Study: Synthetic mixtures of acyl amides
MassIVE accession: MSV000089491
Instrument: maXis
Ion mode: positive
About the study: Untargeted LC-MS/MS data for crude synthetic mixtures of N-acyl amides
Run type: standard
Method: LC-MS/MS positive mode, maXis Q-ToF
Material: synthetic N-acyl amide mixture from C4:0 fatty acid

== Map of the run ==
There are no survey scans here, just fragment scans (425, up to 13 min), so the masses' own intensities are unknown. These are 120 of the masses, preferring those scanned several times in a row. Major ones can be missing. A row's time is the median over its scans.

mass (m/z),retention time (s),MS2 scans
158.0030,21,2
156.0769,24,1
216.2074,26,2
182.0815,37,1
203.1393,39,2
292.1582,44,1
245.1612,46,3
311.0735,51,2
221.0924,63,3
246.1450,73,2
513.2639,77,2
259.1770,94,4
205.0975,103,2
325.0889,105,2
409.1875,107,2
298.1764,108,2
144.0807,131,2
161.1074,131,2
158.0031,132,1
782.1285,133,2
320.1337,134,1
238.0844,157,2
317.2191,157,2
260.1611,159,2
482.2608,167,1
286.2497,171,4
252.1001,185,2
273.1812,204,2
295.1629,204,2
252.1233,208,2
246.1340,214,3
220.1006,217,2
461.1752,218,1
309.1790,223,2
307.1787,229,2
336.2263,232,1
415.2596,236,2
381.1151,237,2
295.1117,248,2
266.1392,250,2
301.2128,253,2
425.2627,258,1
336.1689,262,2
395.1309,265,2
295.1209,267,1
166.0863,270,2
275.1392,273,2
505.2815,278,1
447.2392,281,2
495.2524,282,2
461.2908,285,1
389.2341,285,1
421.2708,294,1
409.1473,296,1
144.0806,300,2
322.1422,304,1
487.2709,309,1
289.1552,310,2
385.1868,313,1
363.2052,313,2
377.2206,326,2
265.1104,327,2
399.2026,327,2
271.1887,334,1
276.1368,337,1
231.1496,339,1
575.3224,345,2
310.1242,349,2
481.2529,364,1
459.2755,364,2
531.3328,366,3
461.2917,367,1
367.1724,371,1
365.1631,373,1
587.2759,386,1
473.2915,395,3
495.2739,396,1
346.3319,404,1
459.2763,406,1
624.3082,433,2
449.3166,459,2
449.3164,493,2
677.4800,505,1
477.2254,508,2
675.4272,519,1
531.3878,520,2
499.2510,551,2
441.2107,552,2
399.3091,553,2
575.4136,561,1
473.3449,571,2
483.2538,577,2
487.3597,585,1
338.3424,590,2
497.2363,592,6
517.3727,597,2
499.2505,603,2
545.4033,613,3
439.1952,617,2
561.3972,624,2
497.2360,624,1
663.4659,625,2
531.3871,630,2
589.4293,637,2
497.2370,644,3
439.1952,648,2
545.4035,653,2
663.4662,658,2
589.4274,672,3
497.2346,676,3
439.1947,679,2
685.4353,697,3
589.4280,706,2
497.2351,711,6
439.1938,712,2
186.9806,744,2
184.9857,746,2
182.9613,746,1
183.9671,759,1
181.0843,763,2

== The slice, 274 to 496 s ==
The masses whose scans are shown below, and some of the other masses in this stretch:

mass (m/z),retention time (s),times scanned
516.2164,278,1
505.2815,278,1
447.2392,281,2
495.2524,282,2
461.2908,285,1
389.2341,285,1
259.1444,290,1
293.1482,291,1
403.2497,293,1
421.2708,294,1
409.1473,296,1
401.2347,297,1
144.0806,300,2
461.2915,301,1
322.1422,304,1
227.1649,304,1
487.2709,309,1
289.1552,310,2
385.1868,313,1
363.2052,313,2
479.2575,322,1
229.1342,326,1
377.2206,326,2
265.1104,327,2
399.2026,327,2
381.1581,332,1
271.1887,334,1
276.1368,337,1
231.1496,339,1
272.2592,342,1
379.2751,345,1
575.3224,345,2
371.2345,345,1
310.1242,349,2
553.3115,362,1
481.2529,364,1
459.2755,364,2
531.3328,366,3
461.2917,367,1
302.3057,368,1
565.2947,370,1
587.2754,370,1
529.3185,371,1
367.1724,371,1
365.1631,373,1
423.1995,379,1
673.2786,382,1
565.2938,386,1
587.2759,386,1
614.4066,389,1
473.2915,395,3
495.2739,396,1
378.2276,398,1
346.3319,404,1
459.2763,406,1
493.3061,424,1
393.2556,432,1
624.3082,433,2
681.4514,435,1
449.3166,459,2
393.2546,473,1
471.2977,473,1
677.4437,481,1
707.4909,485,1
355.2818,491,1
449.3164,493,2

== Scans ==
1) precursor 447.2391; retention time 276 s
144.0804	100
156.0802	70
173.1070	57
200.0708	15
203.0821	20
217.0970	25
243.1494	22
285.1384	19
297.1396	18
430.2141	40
Ion formula C26H31N4O3+; adduct and structure open. Confidence 0.95.
Peak formulas, by exact mass:
430.2141 C26H28N3O3+ (NH3 lost)
297.1396 C21H17N2+
285.1384 C20H17N2+
243.1494 C15H19N2O+
217.0970 C12H13N2O2+
203.0821 C11H11N2O2+
200.0708 C12H10NO2+
173.1070 C11H13N2+
156.0802 C11H10N+
144.0804 C10H10N+

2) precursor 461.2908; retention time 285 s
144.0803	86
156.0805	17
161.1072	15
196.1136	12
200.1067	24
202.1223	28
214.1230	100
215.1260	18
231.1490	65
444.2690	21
Best ion formula, uncertain: C28H37N4O2+. Confidence 0.84.
Peak formulas, by exact mass:
231.1490 C14H19N2O+
214.1230 C14H16NO+
202.1223 C13H16NO+
200.1067 C13H14NO+
161.1072 C10H13N2+
156.0805 C11H10N+
144.0803 C10H10N+

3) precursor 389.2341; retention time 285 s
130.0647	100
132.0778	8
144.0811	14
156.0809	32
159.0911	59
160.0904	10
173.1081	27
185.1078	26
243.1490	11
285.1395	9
Best ion formula, uncertain: C24H29N4O+. Confidence 0.53.
Peak formulas, by exact mass:
285.1395 C20H17N2+
243.1490 C15H19N2O+
185.1078 C12H13N2+
173.1081 C11H13N2+
159.0911 C10H11N2+
156.0809 C11H10N+
144.0811 C10H10N+
130.0647 C9H8N+

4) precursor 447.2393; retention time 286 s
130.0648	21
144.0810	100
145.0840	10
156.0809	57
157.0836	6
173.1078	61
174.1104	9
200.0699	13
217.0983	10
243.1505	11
Ion formula C26H31N4O3+; adduct and structure open. Confidence 0.95.
Peak formulas, by exact mass:
200.0699 C12H10NO2+
173.1078 C11H13N2+
156.0809 C11H10N+
144.0810 C10H10N+
130.0648 C9H8N+

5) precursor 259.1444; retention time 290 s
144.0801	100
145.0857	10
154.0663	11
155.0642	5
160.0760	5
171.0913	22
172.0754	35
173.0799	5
Ion C15H19N2O2+, likely [M+H]+ of C15H18N2O2; structure open. Confidence 0.87. Class: Indoles and derivatives.
Chance of each structure for C15H18N2O2 [M+H]+:
CCCC(=O)N(C=O)CCc1c[nH]c2ccccc12 (in silico), p=11%
CC(C)C(=O)N(C=O)CCc1c[nH]c2ccccc12 (in silico), p=3%
other, p=86%
Peak formulas, by exact mass:
172.0754 C11H10NO+ (C4H9NO lost)
171.0913 C11H11N2+ (C4H8O2 lost)
160.0760 C10H10NO+ (C5H9NO lost)
144.0801 C10H10N+

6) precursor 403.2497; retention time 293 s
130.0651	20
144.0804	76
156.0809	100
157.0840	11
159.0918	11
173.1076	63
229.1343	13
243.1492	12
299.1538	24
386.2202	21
Ion C25H31N4O+, likely [M+H]+ of C25H30N4O; structure open. Confidence 0.80.
Peak formulas, by exact mass:
299.1538 C21H19N2+
243.1492 C15H19N2O+
229.1343 C14H17N2O+
173.1076 C11H13N2+
159.0918 C10H11N2+
156.0809 C11H10N+
144.0804 C10H10N+
130.0651 C9H8N+

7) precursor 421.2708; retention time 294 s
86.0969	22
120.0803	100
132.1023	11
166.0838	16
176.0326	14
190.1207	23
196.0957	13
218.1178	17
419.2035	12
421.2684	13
Low-mass fragments fit 132.1023 C6H14NO2+, 120.0803 C8H10N+, 86.0969 C5H12N+.

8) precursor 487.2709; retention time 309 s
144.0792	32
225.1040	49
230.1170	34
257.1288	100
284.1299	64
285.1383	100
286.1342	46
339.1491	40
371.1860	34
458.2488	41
Unknown.

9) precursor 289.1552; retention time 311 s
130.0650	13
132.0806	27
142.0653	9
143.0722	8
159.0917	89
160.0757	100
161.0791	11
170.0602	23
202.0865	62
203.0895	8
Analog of C4:0 N-Acyl Tryptophan (CCCC(=O)NC(Cc1c[nH]c2ccccc12)C(=O)O); mass difference +14.0157, +CH2. Ion C16H21N2O3+, neutral C16H20N2O3. Probably one more CH2 (methylated form or homolog); the site is not known.
Peak formulas, by exact mass:
202.0865 C12H12NO2+ (C4H9NO lost)
170.0602 C11H8NO+
160.0757 C10H10NO+
159.0917 C10H11N2+
142.0653 C10H8N+
132.0806 C9H10N+
130.0650 C9H8N+

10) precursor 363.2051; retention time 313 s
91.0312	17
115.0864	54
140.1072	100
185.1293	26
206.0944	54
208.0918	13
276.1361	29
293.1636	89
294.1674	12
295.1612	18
Low-mass fragments fit 140.1072 C8H14NO+, 115.0864 C5H11N2O+.

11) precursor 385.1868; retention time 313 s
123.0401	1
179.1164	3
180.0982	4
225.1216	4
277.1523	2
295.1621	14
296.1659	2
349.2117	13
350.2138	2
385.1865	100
Unassigned.

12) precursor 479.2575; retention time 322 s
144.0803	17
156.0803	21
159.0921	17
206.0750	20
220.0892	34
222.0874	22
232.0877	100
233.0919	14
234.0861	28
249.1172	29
Low-mass fragments fit 159.0921 C10H11N2+, 156.0803 C11H10N+, 144.0803 C10H10N+.

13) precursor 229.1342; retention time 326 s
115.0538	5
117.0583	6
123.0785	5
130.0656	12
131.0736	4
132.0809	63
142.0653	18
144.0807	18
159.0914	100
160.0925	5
Ion formula C14H17N2O+; adduct and structure open. Confidence 0.99.
Peak formulas, by exact mass:
159.0914 C10H11N2+ (C4H6O lost)
144.0807 C10H10N+ (C4H7NO lost)
142.0653 C10H8N+ (C4H9NO lost)
132.0809 C9H10N+ (C5H7NO lost)
130.0656 C9H8N+ (C5H9NO lost)
115.0538 C9H7+

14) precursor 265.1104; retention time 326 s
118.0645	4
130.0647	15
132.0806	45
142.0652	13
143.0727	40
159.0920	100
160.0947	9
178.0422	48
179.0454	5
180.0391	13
Ranked ion formulas (unconfirmed): C14H18ClN2O+, score 0.79; C13H18N2O2P+, score 0.18. The first would be C14H17ClN2O as [M+H]+. Under C14H18ClN2O+: assigned ions: 178.0422 C10H9ClN+, 159.0920 C10H11N2+, 142.0652 C10H8N+, 132.0806 C9H10N+, 130.0647 C9H8N+, 118.0645 C8H8N+.

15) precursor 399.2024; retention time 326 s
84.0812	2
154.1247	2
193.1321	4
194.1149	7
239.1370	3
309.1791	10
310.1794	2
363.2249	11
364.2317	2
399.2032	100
Losses from the precursor: HCl to 363.2249. Low-mass fragments fit 84.0812 C5H10N+.

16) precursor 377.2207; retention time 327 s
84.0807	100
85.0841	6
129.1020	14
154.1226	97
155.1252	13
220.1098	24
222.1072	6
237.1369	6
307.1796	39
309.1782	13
Low-mass fragments fit 154.1226 C9H16NO+, 129.1020 C6H13N2O+, 84.0807 C5H10N+.

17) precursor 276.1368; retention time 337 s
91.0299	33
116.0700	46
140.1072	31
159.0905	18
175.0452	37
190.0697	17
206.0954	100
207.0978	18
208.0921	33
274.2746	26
Low-mass fragments fit 140.1072 C8H14NO+, 116.0700 C5H10NO2+.

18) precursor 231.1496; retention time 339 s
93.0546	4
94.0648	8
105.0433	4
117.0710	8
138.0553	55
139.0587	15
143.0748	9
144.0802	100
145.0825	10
Best ion formula, uncertain: C14H19N2O+. The call may need more than this one scan. Confidence 0.76.
Chance of each structure for C14H18N2O [M+H]+:
N-[2-(1H-indol-3-yl)ethyl]-2-methylpropanamide, CC(C)C(=O)NCCc1c[nH]c2ccccc12, p=5%
tryptamine-C4:0, CCCC(=O)NCCc1c[nH]c2ccccc12, p=5%
other, p=90%
Peak formulas, by exact mass:
144.0802 C10H10N+ (C4H9NO lost)
94.0648 C6H8N+

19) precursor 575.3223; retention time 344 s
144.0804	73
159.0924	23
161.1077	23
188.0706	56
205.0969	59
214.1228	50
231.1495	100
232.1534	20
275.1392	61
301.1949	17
Low-mass fragments fit 161.1077 C10H13N2+, 144.0804 C10H10N+.

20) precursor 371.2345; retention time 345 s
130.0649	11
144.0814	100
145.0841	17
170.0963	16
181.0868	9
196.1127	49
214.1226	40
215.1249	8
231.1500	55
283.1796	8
Low-mass fragments fit 170.0963 C12H12N+, 130.0649 C9H8N+.

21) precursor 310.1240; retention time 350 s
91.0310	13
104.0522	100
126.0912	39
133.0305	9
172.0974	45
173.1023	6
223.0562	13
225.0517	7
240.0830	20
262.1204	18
Losses from the precursor: CH4S to 262.1204. Low-mass fragments fit 172.0974 C8H14NO3+, 126.0912 C7H12NO+.

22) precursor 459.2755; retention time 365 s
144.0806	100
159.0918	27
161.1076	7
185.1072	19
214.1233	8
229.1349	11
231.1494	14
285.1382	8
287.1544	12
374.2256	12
Ion C28H35N4O2+, likely [M+H]+ of C28H34N4O2; structure open. Confidence 0.76.
Peak formulas, by exact mass:
287.1544 C20H19N2+
285.1382 C20H17N2+
231.1494 C14H19N2O+
214.1233 C14H16NO+
185.1072 C12H13N2+
161.1076 C10H13N2+
159.0918 C10H11N2+
144.0806 C10H10N+

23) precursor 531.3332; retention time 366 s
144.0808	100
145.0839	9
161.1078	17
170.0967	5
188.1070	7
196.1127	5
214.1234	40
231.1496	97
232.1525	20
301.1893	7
Low-mass fragments fit 170.0967 C12H12N+, 161.1078 C10H13N2+, 144.0808 C10H10N+.

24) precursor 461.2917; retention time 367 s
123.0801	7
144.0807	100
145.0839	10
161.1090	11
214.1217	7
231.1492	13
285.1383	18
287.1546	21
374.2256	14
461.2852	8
Ion formula C28H37N4O2+; adduct and structure open. Confidence 0.99. Class: Indoles and derivatives.
Peak formulas, by exact mass:
287.1546 C20H19N2+
285.1383 C20H17N2+
231.1492 C14H19N2O+
144.0807 C10H10N+
123.0801 C8H11O+

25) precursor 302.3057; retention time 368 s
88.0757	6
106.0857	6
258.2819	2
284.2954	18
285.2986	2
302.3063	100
Ion formula C18H40NO2+; adduct and structure open. Confidence 1.00.
Peak formulas, by exact mass:
302.3063 C18H40NO2+ (precursor)
284.2954 C18H38NO+ (H2O lost)

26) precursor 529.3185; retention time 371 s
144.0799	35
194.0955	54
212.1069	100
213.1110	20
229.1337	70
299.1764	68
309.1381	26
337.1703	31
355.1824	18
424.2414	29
Unknown.

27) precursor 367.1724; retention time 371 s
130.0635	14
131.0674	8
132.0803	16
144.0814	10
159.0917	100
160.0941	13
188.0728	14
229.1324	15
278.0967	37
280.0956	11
Low-mass fragments fit 159.0917 C10H11N2+, 144.0814 C10H10N+, 132.0803 C9H10N+.

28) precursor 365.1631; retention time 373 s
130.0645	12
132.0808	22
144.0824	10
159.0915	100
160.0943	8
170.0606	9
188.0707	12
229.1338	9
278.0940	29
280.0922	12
Ion C19H26ClN2O3+, likely [M+H]+ of C19H25ClN2O3; structure open. Confidence 0.89. Class: Carboxylic acids and derivatives.
Chance of each structure for C19H25ClN2O3 [M+H]+:
CC(C)OC(=O)C(Cc1c[nH]c2ccccc12)NC(=O)CCCCCl, p=37%
other, p=63%
Peak formulas, by exact mass:
278.0940 C15H17ClNO2+ (C4H9NO lost)
229.1338 C14H17N2O+
188.0707 C11H10NO2+
170.0606 C11H8NO+
159.0915 C10H11N2+
132.0808 C9H10N+
130.0645 C9H8N+

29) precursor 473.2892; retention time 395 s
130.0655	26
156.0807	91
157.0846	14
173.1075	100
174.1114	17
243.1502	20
Low-mass fragments fit 173.1075 C11H13N2+, 156.0807 C11H10N+, 130.0655 C9H8N+.

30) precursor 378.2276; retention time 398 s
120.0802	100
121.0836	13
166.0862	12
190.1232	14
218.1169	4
Ion C21H32NO5+, likely [M+H]+ of C21H31NO5; structure open. Confidence 0.78.
Chance of each structure for C21H31NO5 [M+H]+:
O=C(O)CCCCCCCCCCC(=O)NC(Cc1ccccc1)C(=O)O (in silico), p=17%
other, p=83%
Peak formulas, by exact mass:
218.1169 C13H16NO2+
190.1232 C12H16NO+
166.0862 C9H12NO2+
120.0802 C8H10N+

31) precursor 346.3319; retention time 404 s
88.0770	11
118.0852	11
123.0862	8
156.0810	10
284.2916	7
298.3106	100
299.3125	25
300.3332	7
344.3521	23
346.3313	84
Ranked ion formulas (unconfirmed): C20H44NO3+, score 0.18.

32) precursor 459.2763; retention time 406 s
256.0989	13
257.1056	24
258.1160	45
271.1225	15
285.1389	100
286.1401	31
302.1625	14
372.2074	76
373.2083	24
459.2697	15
Ion C28H35N4O2+, likely [M+H]+ of C28H34N4O2; structure open. Confidence 0.81.
Peak formulas, by exact mass:
372.2074 C24H26N3O+ (C4H9NO lost)
285.1389 C20H17N2+
271.1225 C19H15N2+
258.1160 C18H14N2+•
256.0989 C18H12N2+•

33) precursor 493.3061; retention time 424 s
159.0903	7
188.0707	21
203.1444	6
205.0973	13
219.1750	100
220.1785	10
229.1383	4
Best ion formula, uncertain: C30H41N2O4+. Confidence 0.51.
Peak formulas, by exact mass:
219.1750 C15H23O+
205.0973 C11H13N2O2+
188.0707 C11H10NO2+

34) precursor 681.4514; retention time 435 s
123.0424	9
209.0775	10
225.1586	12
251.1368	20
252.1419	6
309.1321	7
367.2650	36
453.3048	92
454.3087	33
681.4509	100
Best ion formula, uncertain: C32H62N6NaO8+. Confidence 0.58.
Peak formulas, by exact mass:
681.4509 C32H62N6NaO8+ (precursor)
453.3048 C21H42N4NaO5+
367.2650 C14H35N6O5+
251.1368 C11H20N2NaO3+
225.1586 C10H19N5O+•
123.0424 C5H8NaO2+

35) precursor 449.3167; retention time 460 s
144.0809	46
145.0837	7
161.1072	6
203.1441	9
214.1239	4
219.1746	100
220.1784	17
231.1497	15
Ion C29H41N2O2+, likely [M+H]+ of C29H40N2O2; structure open. Confidence 0.97. Class: Indoles and derivatives.
Chance of each structure for C29H40N2O2 [M+H]+:
CCCC(=O)N(CCc1c[nH]c2ccccc12)Cc1cc(C(C)(C)C)c(O)c(C(C)(C)C)c1 (in silico), p=7%
CC(C)C(=O)N(CCc1c[nH]c2ccccc12)Cc1cc(C(C)(C)C)c(O)c(C(C)(C)C)c1 (in silico), p=3%
other, p=90%
Peak formulas, by exact mass:
231.1497 C14H19N2O+
219.1746 C15H23O+
161.1072 C10H13N2+
144.0809 C10H10N+

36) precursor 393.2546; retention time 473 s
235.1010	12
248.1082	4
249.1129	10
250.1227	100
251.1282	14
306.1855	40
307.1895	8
Ranked ion formulas (unconfirmed): C25H33N2O2+, score 0.17.

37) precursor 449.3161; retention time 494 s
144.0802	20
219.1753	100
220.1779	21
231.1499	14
Ion C29H41N2O2+, likely [M+H]+ of C29H40N2O2; structure open. Confidence 0.97. Class: Indoles and derivatives.
Chance of each structure for C29H40N2O2 [M+H]+:
CCCC(=O)N(CCc1c[nH]c2ccccc12)Cc1cc(C(C)(C)C)c(O)c(C(C)(C)C)c1 (in silico), p=7%
CC(C)C(=O)N(CCc1c[nH]c2ccccc12)Cc1cc(C(C)(C)C)c(O)c(C(C)(C)C)c1 (in silico), p=3%
other, p=90%
Peak formulas, by exact mass:
231.1499 C14H19N2O+
219.1753 C15H23O+
144.0802 C10H10N+

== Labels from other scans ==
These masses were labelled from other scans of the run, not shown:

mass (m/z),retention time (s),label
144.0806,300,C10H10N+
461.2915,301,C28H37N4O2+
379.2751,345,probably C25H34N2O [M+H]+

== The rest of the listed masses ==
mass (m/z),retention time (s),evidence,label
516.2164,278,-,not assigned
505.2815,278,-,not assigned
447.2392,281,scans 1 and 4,C26H31N4O3+
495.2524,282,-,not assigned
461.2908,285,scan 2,tentatively C28H37N4O2+
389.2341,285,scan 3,tentatively C24H29N4O+
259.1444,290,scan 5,probably C15H18N2O2 [M+H]+
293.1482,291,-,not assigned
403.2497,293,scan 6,probably C25H30N4O [M+H]+
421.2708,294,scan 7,not assigned
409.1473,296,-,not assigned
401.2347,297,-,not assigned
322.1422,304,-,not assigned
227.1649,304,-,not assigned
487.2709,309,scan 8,not assigned
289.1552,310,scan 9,C16H21N2O3+
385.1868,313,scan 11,not assigned
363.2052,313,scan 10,not assigned
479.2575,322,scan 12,not assigned
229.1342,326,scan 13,C14H17N2O+
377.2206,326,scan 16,not assigned
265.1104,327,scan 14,not assigned
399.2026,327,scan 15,not assigned
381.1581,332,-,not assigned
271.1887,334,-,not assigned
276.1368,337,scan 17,not assigned
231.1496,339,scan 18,tentatively C14H19N2O+
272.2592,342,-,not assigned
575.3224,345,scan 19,not assigned
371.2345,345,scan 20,not assigned
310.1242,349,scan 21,not assigned
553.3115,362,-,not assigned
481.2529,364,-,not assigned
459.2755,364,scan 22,probably C28H34N4O2 [M+H]+
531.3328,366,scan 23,not assigned
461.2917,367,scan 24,C28H37N4O2+
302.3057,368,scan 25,C18H40NO2+
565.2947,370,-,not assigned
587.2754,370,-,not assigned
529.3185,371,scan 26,not assigned
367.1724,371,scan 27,not assigned
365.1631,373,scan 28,probably C19H25ClN2O3 [M+H]+
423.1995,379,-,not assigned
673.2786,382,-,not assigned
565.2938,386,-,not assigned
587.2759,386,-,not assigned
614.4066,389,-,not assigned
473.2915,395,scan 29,not assigned
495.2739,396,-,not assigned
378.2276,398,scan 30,probably C21H31NO5 [M+H]+
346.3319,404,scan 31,not assigned
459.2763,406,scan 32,probably C28H34N4O2 [M+H]+
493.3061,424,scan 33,tentatively C30H41N2O4+
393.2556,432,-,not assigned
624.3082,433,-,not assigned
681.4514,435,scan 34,tentatively C32H62N6NaO8+
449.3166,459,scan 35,probably C29H40N2O2 [M+H]+
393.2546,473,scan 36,not assigned
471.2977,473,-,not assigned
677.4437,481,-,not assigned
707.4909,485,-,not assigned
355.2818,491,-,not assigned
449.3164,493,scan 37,probably C29H40N2O2 [M+H]+